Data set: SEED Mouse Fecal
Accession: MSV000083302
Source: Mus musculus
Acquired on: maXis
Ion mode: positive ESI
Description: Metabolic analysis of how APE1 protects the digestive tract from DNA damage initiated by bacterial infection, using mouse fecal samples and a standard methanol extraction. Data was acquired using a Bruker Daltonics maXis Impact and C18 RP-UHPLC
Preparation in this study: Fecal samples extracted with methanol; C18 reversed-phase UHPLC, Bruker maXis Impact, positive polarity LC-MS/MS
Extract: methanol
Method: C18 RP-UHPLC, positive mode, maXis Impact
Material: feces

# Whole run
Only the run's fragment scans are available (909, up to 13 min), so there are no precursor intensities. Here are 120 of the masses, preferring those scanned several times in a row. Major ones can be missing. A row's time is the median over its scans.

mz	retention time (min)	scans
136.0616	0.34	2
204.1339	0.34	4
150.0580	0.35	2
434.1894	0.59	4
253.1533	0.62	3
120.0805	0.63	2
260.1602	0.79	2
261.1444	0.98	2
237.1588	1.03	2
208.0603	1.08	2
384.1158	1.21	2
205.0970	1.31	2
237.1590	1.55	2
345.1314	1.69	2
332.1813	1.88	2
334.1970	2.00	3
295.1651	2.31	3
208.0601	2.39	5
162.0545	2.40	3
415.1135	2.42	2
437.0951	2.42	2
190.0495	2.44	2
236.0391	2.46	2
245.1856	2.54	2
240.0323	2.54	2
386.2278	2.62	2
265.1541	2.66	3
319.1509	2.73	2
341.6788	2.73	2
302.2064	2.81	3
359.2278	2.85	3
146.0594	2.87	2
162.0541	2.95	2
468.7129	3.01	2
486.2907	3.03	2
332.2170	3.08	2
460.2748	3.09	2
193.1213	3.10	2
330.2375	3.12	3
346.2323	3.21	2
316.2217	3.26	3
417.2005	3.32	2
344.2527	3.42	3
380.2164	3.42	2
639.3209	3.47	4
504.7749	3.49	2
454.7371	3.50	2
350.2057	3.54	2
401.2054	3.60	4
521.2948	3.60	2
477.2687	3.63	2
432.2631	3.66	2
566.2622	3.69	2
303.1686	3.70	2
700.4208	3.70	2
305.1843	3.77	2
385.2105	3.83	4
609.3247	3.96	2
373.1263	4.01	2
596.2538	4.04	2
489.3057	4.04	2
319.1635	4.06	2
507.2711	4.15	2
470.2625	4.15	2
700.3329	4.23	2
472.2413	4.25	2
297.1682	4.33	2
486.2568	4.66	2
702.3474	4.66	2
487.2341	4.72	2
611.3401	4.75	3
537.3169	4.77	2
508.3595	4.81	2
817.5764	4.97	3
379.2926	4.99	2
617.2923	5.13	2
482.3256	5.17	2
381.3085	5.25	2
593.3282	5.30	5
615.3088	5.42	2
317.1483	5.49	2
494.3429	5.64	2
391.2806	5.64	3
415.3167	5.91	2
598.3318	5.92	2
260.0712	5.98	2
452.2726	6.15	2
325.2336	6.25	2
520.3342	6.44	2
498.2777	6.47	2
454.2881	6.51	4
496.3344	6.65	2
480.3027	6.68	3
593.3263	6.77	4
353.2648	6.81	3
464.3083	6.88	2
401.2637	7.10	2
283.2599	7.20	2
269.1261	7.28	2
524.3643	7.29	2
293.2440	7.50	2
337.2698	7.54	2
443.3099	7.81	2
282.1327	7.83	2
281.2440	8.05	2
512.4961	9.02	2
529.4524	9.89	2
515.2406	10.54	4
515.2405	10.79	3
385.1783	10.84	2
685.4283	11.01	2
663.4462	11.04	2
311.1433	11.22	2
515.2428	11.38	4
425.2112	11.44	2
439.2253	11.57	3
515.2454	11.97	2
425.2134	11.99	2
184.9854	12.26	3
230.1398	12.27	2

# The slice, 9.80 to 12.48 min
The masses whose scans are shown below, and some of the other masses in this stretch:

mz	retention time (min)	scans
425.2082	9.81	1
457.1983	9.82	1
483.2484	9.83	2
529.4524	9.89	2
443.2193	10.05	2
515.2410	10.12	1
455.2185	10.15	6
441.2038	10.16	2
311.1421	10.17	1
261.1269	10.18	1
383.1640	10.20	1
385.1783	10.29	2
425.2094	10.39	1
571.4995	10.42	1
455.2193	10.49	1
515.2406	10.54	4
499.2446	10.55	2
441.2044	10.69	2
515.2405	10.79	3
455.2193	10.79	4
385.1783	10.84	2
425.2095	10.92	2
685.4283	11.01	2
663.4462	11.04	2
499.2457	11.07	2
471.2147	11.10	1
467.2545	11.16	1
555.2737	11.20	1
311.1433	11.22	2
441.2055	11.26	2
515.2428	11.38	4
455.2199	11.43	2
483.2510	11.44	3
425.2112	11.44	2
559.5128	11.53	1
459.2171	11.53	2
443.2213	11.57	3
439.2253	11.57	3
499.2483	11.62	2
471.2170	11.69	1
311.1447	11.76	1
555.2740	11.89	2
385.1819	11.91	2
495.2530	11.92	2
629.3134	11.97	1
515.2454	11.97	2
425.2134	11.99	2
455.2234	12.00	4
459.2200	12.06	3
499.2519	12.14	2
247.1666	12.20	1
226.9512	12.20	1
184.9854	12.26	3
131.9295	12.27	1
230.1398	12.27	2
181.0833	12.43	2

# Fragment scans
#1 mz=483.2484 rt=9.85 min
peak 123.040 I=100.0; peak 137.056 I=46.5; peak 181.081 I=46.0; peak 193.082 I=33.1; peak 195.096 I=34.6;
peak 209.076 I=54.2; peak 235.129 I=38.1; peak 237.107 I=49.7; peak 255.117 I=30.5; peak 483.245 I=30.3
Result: Tentative composition C23H40NaO9+. This scan alone may not settle the call. (p = 0.67).
Fragment ions:
237.107 C11H18NaO4+
209.076 C9H14NaO4+
195.096 C9H16NaO3+
193.082 C9H14NaO3+
181.081 C8H14NaO3+
137.056 C6H10NaO2+
123.040 C5H8NaO2+

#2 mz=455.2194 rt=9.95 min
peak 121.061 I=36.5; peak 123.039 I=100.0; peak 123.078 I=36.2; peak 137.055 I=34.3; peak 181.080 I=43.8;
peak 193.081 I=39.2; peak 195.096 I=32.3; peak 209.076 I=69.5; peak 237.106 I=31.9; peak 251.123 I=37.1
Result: Ion C21H36NaO9+, likely [M+Na]+ of C21H36O9; structure open. This scan alone may not settle the call. (p = 0.73).
Fragment ions:
251.123 C12H20NaO4+
237.106 C11H18NaO4+
209.076 C9H14NaO4+
195.096 C9H16NaO3+
193.081 C9H14NaO3+
137.055 C6H10NaO2+
123.078 C6H12NaO+
123.039 C5H8NaO2+
121.061 C6H10NaO+

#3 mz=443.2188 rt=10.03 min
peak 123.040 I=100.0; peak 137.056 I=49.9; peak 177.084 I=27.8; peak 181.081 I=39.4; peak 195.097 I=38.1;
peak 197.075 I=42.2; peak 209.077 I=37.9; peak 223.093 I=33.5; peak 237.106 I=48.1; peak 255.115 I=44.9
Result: Candidate ion formulas, none certain: C21H35N2O6S+, score 0.08.

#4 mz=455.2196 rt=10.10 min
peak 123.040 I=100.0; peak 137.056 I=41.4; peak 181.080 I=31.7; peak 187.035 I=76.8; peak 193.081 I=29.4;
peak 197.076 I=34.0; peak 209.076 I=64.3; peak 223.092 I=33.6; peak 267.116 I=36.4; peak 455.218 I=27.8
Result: Ion C21H36NaO9+, likely [M+Na]+ of C21H36O9; structure open. (p = 0.79).
Fragment ions:
455.218 C21H36NaO9+ (precursor)
267.116 C12H20NaO5+ loss of C9H16O4
223.092 C10H16NaO4+
209.076 C9H14NaO4+
197.076 C8H14NaO4+
193.081 C9H14NaO3+
181.080 C8H14NaO3+
137.056 C6H10NaO2+
123.040 C5H8NaO2+

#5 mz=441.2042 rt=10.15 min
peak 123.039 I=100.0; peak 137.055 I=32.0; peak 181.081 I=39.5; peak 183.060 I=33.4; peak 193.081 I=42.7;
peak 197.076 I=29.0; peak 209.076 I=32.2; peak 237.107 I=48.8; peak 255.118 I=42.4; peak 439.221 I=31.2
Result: Ion C20H34NaO9+, likely [M+Na]+ of C20H34O9; structure open. This scan alone may not settle the call. (p = 0.70).
Fragment ions:
237.107 C11H18NaO4+
209.076 C9H14NaO4+
197.076 C8H14NaO4+
193.081 C9H14NaO3+
183.060 C7H12NaO4+
181.081 C8H14NaO3+
137.055 C6H10NaO2+
123.039 C5H8NaO2+

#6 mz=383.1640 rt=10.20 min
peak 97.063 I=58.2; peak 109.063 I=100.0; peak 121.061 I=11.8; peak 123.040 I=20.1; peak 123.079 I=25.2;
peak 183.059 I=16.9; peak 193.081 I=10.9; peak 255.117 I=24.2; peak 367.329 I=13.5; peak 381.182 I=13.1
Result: Candidate ion formulas, none certain: C14H27N2O10+, score 0.16.

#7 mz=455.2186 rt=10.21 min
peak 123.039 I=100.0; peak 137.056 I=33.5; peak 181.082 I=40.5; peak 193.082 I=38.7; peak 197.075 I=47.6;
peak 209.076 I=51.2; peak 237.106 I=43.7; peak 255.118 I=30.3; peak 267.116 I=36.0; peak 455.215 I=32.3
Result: Ion C21H36NaO9+, likely [M+Na]+ of C21H36O9; structure open. This scan alone may not settle the call. (p = 0.72).
Fragment ions:
267.116 C12H20NaO5+ loss of C9H16O4
255.118 C11H20NaO5+
237.106 C11H18NaO4+
209.076 C9H14NaO4+
197.075 C8H14NaO4+
193.082 C9H14NaO3+
181.082 C8H14NaO3+
137.056 C6H10NaO2+
123.039 C5H8NaO2+

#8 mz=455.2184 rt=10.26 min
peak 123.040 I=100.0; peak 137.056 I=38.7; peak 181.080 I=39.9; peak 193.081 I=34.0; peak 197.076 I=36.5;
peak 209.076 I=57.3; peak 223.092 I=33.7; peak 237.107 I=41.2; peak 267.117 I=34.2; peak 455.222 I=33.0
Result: Tentative composition C21H36NaO9+. This scan alone may not settle the call. (p = 0.67).
Fragment ions:
455.222 C21H36NaO9+ (precursor)
267.117 C12H20NaO5+ loss of C9H16O4
237.107 C11H18NaO4+
223.092 C10H16NaO4+
209.076 C9H14NaO4+
197.076 C8H14NaO4+
193.081 C9H14NaO3+
181.080 C8H14NaO3+
137.056 C6H10NaO2+
123.040 C5H8NaO2+

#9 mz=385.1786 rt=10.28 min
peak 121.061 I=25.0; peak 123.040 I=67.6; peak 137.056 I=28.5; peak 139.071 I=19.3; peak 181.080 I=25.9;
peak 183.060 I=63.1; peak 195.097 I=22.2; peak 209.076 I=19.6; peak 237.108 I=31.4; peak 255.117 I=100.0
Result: Tentative composition C17H30NaO8+. (p = 0.60).
Fragment ions:
255.117 C11H20NaO5+ loss of C6H10O3
237.108 C11H18NaO4+ loss of C6H12O4
209.076 C9H14NaO4+ loss of C8H16O4
195.097 C9H16NaO3+ loss of C8H14O5
183.060 C7H12NaO4+
181.080 C8H14NaO3+
139.071 C6H12NaO2+
137.056 C6H10NaO2+
123.040 C5H8NaO2+
121.061 C6H10NaO+

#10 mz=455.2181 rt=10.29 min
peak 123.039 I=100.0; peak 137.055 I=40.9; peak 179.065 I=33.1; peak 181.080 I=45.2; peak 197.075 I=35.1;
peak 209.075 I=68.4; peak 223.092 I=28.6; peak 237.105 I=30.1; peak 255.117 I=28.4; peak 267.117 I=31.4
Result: Tentative composition C21H36NaO9+. This scan alone may not settle the call. (p = 0.77).
Fragment ions:
267.117 C12H20NaO5+ loss of C9H16O4
255.117 C11H20NaO5+
223.092 C10H16NaO4+
209.075 C9H14NaO4+
179.065 C8H12NaO3+
137.055 C6H10NaO2+
123.039 C5H8NaO2+

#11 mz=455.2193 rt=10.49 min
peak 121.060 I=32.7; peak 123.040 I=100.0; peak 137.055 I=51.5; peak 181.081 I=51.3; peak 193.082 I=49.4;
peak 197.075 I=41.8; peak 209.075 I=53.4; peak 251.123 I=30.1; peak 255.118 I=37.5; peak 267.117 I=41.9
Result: Tentative composition C21H36NaO9+. This scan alone may not settle the call. (p = 0.80).
Fragment ions:
267.117 C12H20NaO5+ loss of C9H16O4
255.118 C11H20NaO5+
251.123 C12H20NaO4+
209.075 C9H14NaO4+
197.075 C8H14NaO4+
193.082 C9H14NaO3+
181.081 C8H14NaO3+
137.055 C6H10NaO2+
123.040 C5H8NaO2+
121.060 C6H10NaO+

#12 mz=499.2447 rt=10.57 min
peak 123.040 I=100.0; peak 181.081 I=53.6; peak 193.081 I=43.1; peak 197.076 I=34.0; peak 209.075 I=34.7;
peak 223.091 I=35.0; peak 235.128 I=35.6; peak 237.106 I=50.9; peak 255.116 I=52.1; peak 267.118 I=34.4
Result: Tentative composition C23H40NaO10+. This scan alone may not settle the call. (p = 0.72).
Fragment ions:
237.106 C11H18NaO4+
235.128 C12H20NaO3+
223.091 C10H16NaO4+
209.075 C9H14NaO4+
197.076 C8H14NaO4+
193.081 C9H14NaO3+
181.081 C8H14NaO3+
123.040 C5H8NaO2+

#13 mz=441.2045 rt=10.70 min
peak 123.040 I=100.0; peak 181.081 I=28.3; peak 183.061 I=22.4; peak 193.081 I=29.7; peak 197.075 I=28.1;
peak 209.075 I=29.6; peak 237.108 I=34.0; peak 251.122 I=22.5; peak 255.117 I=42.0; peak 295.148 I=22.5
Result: Ion C20H34NaO9+, likely [M+Na]+ of C20H34O9; structure open. This scan alone may not settle the call. (p = 0.70).
Fragment ions:
295.148 C14H24NaO5+ loss of C6H10O4
255.117 C11H20NaO5+ loss of C9H14O4
251.122 C12H20NaO4+ loss of C8H14O5
209.075 C9H14NaO4+
197.075 C8H14NaO4+
193.081 C9H14NaO3+
183.061 C7H12NaO4+
181.081 C8H14NaO3+
123.040 C5H8NaO2+

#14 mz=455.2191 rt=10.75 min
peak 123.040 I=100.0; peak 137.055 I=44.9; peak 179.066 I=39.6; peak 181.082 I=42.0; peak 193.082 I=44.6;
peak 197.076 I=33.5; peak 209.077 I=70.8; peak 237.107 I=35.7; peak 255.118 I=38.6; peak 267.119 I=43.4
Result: Ion C21H36NaO9+, likely [M+Na]+ of C21H36O9; structure open. This scan alone may not settle the call. (p = 0.73).
Fragment ions:
255.118 C11H20NaO5+
237.107 C11H18NaO4+
209.077 C9H14NaO4+
197.076 C8H14NaO4+
193.082 C9H14NaO3+
181.082 C8H14NaO3+
179.066 C8H12NaO3+
137.055 C6H10NaO2+
123.040 C5H8NaO2+

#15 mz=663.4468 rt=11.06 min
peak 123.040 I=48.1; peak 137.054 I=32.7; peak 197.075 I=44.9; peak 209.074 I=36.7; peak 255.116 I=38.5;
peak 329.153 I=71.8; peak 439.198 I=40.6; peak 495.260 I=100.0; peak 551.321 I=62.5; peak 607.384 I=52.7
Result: Tentatively Tris(2,4-di-tert-butylphenyl)phosphate, CC(C)(C)c1ccc(OP(=O)(Oc2ccc(C(C)(C)C)cc2C(C)(C)C)Oc2ccc(C(C)(C)C)cc2C(C)(C)C)c(C(C)(C)C)c1 or a related isomer (C42H63O4P, [M+H]+).

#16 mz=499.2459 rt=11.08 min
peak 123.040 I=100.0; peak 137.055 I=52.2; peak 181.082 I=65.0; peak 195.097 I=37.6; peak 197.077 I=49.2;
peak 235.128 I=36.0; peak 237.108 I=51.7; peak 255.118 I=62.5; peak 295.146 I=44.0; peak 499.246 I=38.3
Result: Tentative composition C23H40NaO10+. This scan alone may not settle the call. (p = 0.68).
Fragment ions:
499.246 C23H40NaO10+ (precursor)
295.146 C14H24NaO5+
235.128 C12H20NaO3+
197.077 C8H14NaO4+
195.097 C9H16NaO3+
181.082 C8H14NaO3+
137.055 C6H10NaO2+
123.040 C5H8NaO2+

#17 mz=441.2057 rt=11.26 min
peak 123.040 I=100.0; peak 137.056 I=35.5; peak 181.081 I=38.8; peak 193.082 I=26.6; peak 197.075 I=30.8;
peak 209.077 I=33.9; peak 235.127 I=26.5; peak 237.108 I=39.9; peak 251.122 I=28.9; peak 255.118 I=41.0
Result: Ion C20H34NaO9+, likely [M+Na]+ of C20H34O9; structure open. This scan alone may not settle the call. (p = 0.71).
Fragment ions:
255.118 C11H20NaO5+ loss of C9H14O4
251.122 C12H20NaO4+ loss of C8H14O5
237.108 C11H18NaO4+
235.127 C12H20NaO3+
197.075 C8H14NaO4+
193.082 C9H14NaO3+
181.081 C8H14NaO3+
137.056 C6H10NaO2+
123.040 C5H8NaO2+

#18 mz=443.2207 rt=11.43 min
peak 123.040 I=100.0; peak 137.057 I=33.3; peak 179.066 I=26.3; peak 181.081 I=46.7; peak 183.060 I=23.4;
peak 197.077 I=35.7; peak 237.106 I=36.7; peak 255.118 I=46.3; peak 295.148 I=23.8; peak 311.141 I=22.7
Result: Tentative composition C20H36NaO9+. This ion alone may not settle the call. (p = 0.55).
Fragment ions:
311.141 C14H24NaO6+ loss of C6H12O3
295.148 C14H24NaO5+ loss of C6H12O4
255.118 C11H20NaO5+ loss of C9H16O4
237.106 C11H18NaO4+
197.077 C8H14NaO4+
183.060 C7H12NaO4+
181.081 C8H14NaO3+
179.066 C8H12NaO3+
137.057 C6H10NaO2+
123.040 C5H8NaO2+

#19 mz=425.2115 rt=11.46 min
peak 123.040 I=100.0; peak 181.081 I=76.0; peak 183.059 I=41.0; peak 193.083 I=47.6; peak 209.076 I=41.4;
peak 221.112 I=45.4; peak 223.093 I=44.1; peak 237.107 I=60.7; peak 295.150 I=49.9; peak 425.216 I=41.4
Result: Ion C20H34NaO8+, likely [M+Na]+ of C20H34O8; structure open. (p = 0.89).
Fragment ions:
425.216 C20H34NaO8+ (precursor)
237.107 C11H18NaO4+ loss of C9H16O4
221.112 C11H18NaO3+
209.076 C9H14NaO4+
181.081 C8H14NaO3+
123.040 C5H8NaO2+

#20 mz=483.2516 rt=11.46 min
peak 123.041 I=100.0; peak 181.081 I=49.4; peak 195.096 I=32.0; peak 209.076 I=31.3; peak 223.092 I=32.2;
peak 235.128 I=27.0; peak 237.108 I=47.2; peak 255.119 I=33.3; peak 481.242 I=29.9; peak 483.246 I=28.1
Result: Tentative composition C23H40NaO9+. This scan alone may not settle the call. (p = 0.57).
Fragment ions:
235.128 C12H20NaO3+
223.092 C10H16NaO4+
209.076 C9H14NaO4+
195.096 C9H16NaO3+
181.081 C8H14NaO3+
123.041 C5H8NaO2+

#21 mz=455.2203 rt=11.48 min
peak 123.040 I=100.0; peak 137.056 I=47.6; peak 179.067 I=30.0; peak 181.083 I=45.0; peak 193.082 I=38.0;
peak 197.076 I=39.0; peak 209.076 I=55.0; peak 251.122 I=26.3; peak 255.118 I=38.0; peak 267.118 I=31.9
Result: Ion C21H36NaO9+, likely [M+Na]+ of C21H36O9; structure open. This scan alone may not settle the call. (p = 0.70).
Fragment ions:
251.122 C12H20NaO4+
209.076 C9H14NaO4+
197.076 C8H14NaO4+
193.082 C9H14NaO3+
179.067 C8H12NaO3+
137.056 C6H10NaO2+
123.040 C5H8NaO2+

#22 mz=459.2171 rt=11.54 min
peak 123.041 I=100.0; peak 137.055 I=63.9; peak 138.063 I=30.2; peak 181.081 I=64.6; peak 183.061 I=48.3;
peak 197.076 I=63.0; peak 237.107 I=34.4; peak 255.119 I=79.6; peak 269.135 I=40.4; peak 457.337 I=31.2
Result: Unassigned.

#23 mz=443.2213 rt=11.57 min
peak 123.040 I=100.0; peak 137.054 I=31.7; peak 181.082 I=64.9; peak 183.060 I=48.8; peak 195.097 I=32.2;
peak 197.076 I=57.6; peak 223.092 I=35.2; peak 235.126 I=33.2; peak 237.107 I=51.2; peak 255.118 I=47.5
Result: Tentative composition C20H36NaO9+. This scan alone may not settle the call. (p = 0.71).
Fragment ions:
255.118 C11H20NaO5+ loss of C9H16O4
237.107 C11H18NaO4+
235.126 C12H20NaO3+
223.092 C10H16NaO4+
197.076 C8H14NaO4+
195.097 C9H16NaO3+
183.060 C7H12NaO4+
181.082 C8H14NaO3+
123.040 C5H8NaO2+

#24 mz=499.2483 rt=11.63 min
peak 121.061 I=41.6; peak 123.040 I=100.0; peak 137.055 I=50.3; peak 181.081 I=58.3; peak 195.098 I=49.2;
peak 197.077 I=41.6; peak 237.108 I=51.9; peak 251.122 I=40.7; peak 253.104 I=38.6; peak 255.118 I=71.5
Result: Tentative composition C23H40NaO10+. This scan alone may not settle the call. (p = 0.72).
Fragment ions:
251.122 C12H20NaO4+
197.077 C8H14NaO4+
195.098 C9H16NaO3+
181.081 C8H14NaO3+
137.055 C6H10NaO2+
123.040 C5H8NaO2+
121.061 C6H10NaO+

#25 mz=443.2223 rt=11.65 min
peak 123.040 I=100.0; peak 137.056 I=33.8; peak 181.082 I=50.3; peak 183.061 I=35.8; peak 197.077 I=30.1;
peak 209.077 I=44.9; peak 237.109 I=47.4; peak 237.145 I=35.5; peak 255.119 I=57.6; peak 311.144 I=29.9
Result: Tentative composition C20H36NaO9+. This scan alone may not settle the call. (p = 0.70).
Fragment ions:
311.144 C14H24NaO6+ loss of C6H12O3
209.077 C9H14NaO4+
183.061 C7H12NaO4+
181.082 C8H14NaO3+
137.056 C6H10NaO2+
123.040 C5H8NaO2+

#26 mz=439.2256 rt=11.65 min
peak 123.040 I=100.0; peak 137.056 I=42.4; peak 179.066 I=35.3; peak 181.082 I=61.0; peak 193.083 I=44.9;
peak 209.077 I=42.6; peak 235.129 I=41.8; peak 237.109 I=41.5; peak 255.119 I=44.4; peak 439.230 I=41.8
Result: Candidate ion formulas, none certain: C21H36NaO8+, score 0.10.

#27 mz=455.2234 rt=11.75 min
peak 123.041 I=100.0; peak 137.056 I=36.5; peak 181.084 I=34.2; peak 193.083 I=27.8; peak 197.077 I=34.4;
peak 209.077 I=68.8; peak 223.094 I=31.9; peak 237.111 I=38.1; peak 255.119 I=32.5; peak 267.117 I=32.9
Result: Ion C21H36NaO9+, likely [M+Na]+ of C21H36O9; structure open. This scan alone may not settle the call. (p = 0.75).
Fragment ions:
267.117 C12H20NaO5+ loss of C9H16O4
197.077 C8H14NaO4+
137.056 C6H10NaO2+
123.041 C5H8NaO2+

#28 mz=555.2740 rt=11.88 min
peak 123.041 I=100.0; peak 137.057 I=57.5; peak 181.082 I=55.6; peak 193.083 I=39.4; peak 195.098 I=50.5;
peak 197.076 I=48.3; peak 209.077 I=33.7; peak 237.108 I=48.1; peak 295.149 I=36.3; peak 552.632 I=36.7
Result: Candidate ion formulas, none certain: C26H44NaO11+, score 0.08.

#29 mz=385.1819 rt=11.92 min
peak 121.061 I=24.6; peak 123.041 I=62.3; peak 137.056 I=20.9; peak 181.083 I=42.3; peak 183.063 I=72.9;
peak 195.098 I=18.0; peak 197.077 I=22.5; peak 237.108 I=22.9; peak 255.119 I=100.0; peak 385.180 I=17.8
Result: Tentative composition C17H30NaO8+. (p = 0.60).
Fragment ions:
385.180 C17H30NaO8+ (precursor)
237.108 C11H18NaO4+ loss of C6H12O4
197.077 C8H14NaO4+ loss of C9H16O4
137.056 C6H10NaO2+
123.041 C5H8NaO2+
121.061 C6H10NaO+

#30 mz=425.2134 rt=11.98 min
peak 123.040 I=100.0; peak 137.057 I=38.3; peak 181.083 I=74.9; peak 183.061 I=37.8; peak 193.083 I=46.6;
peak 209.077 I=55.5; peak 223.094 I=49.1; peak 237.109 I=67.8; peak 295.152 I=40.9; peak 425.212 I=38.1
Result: Ion C20H34NaO8+, likely [M+Na]+ of C20H34O8; structure open. This scan alone may not settle the call. (p = 0.75).
Fragment ions:
425.212 C20H34NaO8+ (precursor)
183.061 C7H12NaO4+
123.040 C5H8NaO2+

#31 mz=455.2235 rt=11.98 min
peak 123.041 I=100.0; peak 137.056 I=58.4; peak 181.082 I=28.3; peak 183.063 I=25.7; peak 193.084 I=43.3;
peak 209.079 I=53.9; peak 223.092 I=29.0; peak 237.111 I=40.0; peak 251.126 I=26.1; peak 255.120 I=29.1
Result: Ion C21H36NaO9+, likely [M+Na]+ of C21H36O9; structure open. This scan alone may not settle the call. (p = 0.76).
Fragment ions:
237.111 C13H17O4+
223.092 C10H16NaO4+
181.082 C8H14NaO3+
137.056 C6H10NaO2+
123.041 C5H8NaO2+

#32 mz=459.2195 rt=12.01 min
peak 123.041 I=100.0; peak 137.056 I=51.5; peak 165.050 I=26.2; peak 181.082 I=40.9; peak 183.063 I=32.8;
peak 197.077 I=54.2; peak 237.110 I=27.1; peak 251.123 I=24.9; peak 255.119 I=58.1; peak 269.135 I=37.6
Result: Tentative composition C20H36NaO10+. This ion alone may not settle the call. (p = 0.79).
Fragment ions:
251.123 C12H20NaO4+
181.082 C8H14NaO3+
165.050 C7H10NaO3+
137.056 C6H10NaO2+
123.041 C5H8NaO2+

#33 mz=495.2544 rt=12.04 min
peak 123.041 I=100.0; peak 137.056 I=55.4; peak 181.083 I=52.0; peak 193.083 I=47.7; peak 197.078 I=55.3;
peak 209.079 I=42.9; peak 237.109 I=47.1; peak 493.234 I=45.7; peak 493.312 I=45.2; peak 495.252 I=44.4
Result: Candidate ion formulas, none certain: C24H40NaO9+, score 0.12.

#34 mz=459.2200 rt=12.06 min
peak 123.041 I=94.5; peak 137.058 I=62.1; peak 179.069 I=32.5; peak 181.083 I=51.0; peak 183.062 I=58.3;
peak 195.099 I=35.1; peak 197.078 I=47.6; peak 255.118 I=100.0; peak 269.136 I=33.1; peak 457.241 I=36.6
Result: Tentative composition C20H36NaO10+. This ion alone may not settle the call. (p = 0.63).
Fragment ions:
255.118 C11H20NaO5+
123.041 C5H8NaO2+

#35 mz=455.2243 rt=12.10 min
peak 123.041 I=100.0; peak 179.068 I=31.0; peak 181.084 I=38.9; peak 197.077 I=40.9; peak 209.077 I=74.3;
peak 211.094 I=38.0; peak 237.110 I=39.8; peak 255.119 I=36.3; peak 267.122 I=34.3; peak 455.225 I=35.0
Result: Ion C21H36NaO9+, likely [M+Na]+ of C21H36O9; structure open. This scan alone may not settle the call. (p = 0.77).
Fragment ions:
455.225 C21H36NaO9+ (precursor)
197.077 C8H14NaO4+

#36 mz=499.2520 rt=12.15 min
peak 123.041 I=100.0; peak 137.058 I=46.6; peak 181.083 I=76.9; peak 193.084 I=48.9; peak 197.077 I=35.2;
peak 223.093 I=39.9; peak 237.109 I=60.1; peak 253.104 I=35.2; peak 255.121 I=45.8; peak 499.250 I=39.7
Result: Tentative composition C23H40NaO10+. This scan alone may not settle the call. (p = 0.72).
Fragment ions:
499.250 C23H40NaO10+ (precursor)
123.041 C5H8NaO2+

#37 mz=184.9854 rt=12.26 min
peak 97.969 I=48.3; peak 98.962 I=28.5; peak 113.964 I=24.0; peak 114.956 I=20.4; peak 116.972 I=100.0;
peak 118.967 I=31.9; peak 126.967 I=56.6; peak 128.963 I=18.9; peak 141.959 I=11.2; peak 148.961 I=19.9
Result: Reads as inorganic or metal-containing ion. (p = 0.80)

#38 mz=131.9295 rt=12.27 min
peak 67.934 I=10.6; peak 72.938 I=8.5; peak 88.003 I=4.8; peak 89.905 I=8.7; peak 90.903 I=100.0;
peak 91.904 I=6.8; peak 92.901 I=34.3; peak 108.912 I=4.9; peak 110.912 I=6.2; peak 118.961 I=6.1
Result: Reads as inorganic or metal-containing ion. (p = 0.80)

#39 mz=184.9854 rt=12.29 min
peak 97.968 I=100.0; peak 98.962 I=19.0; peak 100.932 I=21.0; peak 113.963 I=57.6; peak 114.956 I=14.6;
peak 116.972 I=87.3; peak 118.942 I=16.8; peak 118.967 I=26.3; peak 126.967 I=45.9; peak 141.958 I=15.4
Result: Reads as inorganic or metal-containing ion. (p = 0.80)

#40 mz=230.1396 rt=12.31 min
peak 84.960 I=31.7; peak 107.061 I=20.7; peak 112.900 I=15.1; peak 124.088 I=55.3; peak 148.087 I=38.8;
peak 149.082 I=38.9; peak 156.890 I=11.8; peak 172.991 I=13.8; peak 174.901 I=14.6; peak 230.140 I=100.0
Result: Tentative composition C12H16N5+. (p = 0.90).
Fragment ions:
230.140 C12H16N5+ (precursor)
149.082 C7H9N4+ loss of C5H7N
148.087 C8H10N3+ loss of C4H6N2
124.088 C6H10N3+ loss of C6H6N2
107.061 C6H7N2+ loss of C6H9N3

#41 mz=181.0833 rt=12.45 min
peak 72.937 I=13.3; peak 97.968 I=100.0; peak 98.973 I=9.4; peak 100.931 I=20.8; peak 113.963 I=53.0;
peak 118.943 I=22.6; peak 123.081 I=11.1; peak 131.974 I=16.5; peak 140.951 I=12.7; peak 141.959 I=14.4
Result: Reads as inorganic or metal-containing ion. (p = 0.80)

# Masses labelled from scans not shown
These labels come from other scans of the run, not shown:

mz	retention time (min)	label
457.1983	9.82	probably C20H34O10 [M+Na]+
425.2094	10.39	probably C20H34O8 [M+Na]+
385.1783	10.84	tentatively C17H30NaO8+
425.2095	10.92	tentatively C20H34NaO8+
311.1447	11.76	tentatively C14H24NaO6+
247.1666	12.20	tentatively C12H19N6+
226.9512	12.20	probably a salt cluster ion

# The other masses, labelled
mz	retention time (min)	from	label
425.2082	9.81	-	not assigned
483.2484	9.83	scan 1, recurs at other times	tentatively C23H40NaO9+ (perhaps background, or a peak's tail)
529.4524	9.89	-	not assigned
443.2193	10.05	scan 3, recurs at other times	not assigned (perhaps background, or a peak's tail)
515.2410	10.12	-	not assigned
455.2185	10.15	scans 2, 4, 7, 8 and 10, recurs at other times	probably C21H36O9 [M+Na]+ (perhaps background, or a peak's tail)
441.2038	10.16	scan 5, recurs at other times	probably C20H34O9 [M+Na]+ (perhaps background, or a peak's tail)
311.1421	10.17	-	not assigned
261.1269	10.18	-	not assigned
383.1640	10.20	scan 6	not assigned
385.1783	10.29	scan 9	tentatively C17H30NaO8+
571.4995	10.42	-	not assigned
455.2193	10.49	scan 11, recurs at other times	tentatively C21H36NaO9+ (perhaps background, or a peak's tail)
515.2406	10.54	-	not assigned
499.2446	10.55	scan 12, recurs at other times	tentatively C23H40NaO10+ (perhaps background, or a peak's tail)
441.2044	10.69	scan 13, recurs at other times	probably C20H34O9 [M+Na]+ (perhaps background, or a peak's tail)
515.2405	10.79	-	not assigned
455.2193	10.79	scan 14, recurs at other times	probably C21H36O9 [M+Na]+ (perhaps background, or a peak's tail)
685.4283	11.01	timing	probably [M+Na]+ of the molecule that gives 663.4462 (tentatively Tris(2,4-di-tert-butylphenyl)phosphate or an isomer), usually a lab contaminant
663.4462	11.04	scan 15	tentatively Tris(2,4-di-tert-butylphenyl)phosphate or an isomer, C42H63O4P [M+H]+, usually a lab contaminant
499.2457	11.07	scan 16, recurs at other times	tentatively C23H40NaO10+ (perhaps background, or a peak's tail)
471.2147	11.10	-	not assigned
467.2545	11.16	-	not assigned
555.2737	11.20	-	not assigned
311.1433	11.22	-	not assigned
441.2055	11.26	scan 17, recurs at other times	probably C20H34O9 [M+Na]+ (perhaps background, or a peak's tail)
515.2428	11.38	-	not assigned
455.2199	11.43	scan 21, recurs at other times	probably C21H36O9 [M+Na]+ (perhaps background, or a peak's tail)
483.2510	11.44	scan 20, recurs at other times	tentatively C23H40NaO9+ (perhaps background, or a peak's tail)
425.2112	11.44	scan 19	probably C20H34O8 [M+Na]+
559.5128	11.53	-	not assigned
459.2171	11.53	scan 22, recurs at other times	not assigned (perhaps background, or a peak's tail)
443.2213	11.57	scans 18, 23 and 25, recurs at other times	tentatively C20H36NaO9+ (perhaps background, or a peak's tail)
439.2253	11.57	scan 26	not assigned
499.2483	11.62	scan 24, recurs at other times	tentatively C23H40NaO10+ (perhaps background, or a peak's tail)
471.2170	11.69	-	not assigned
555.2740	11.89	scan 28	not assigned
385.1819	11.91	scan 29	tentatively C17H30NaO8+
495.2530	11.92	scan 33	not assigned
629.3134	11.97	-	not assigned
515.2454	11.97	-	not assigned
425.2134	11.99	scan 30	probably C20H34O8 [M+Na]+
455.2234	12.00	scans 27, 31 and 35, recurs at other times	probably C21H36O9 [M+Na]+ (perhaps background, or a peak's tail)
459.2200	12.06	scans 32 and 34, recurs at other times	tentatively C20H36NaO10+ (perhaps background, or a peak's tail)
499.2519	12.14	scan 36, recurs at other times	tentatively C23H40NaO10+ (perhaps background, or a peak's tail)
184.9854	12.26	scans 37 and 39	probably an inorganic or metal-containing ion
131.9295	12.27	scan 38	probably an inorganic or metal-containing ion
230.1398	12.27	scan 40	tentatively C12H16N5+
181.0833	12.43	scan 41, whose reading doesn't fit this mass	not assigned

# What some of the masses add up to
- At 11.04 min, 2 masses probably come from one molecule, tentatively Tris(2,4-di-tert-butylphenyl)phosphate or an isomer (C42H63O4P), usually a lab contaminant: 663.4462 [M+H]+ and 685.4283 [M+Na]+.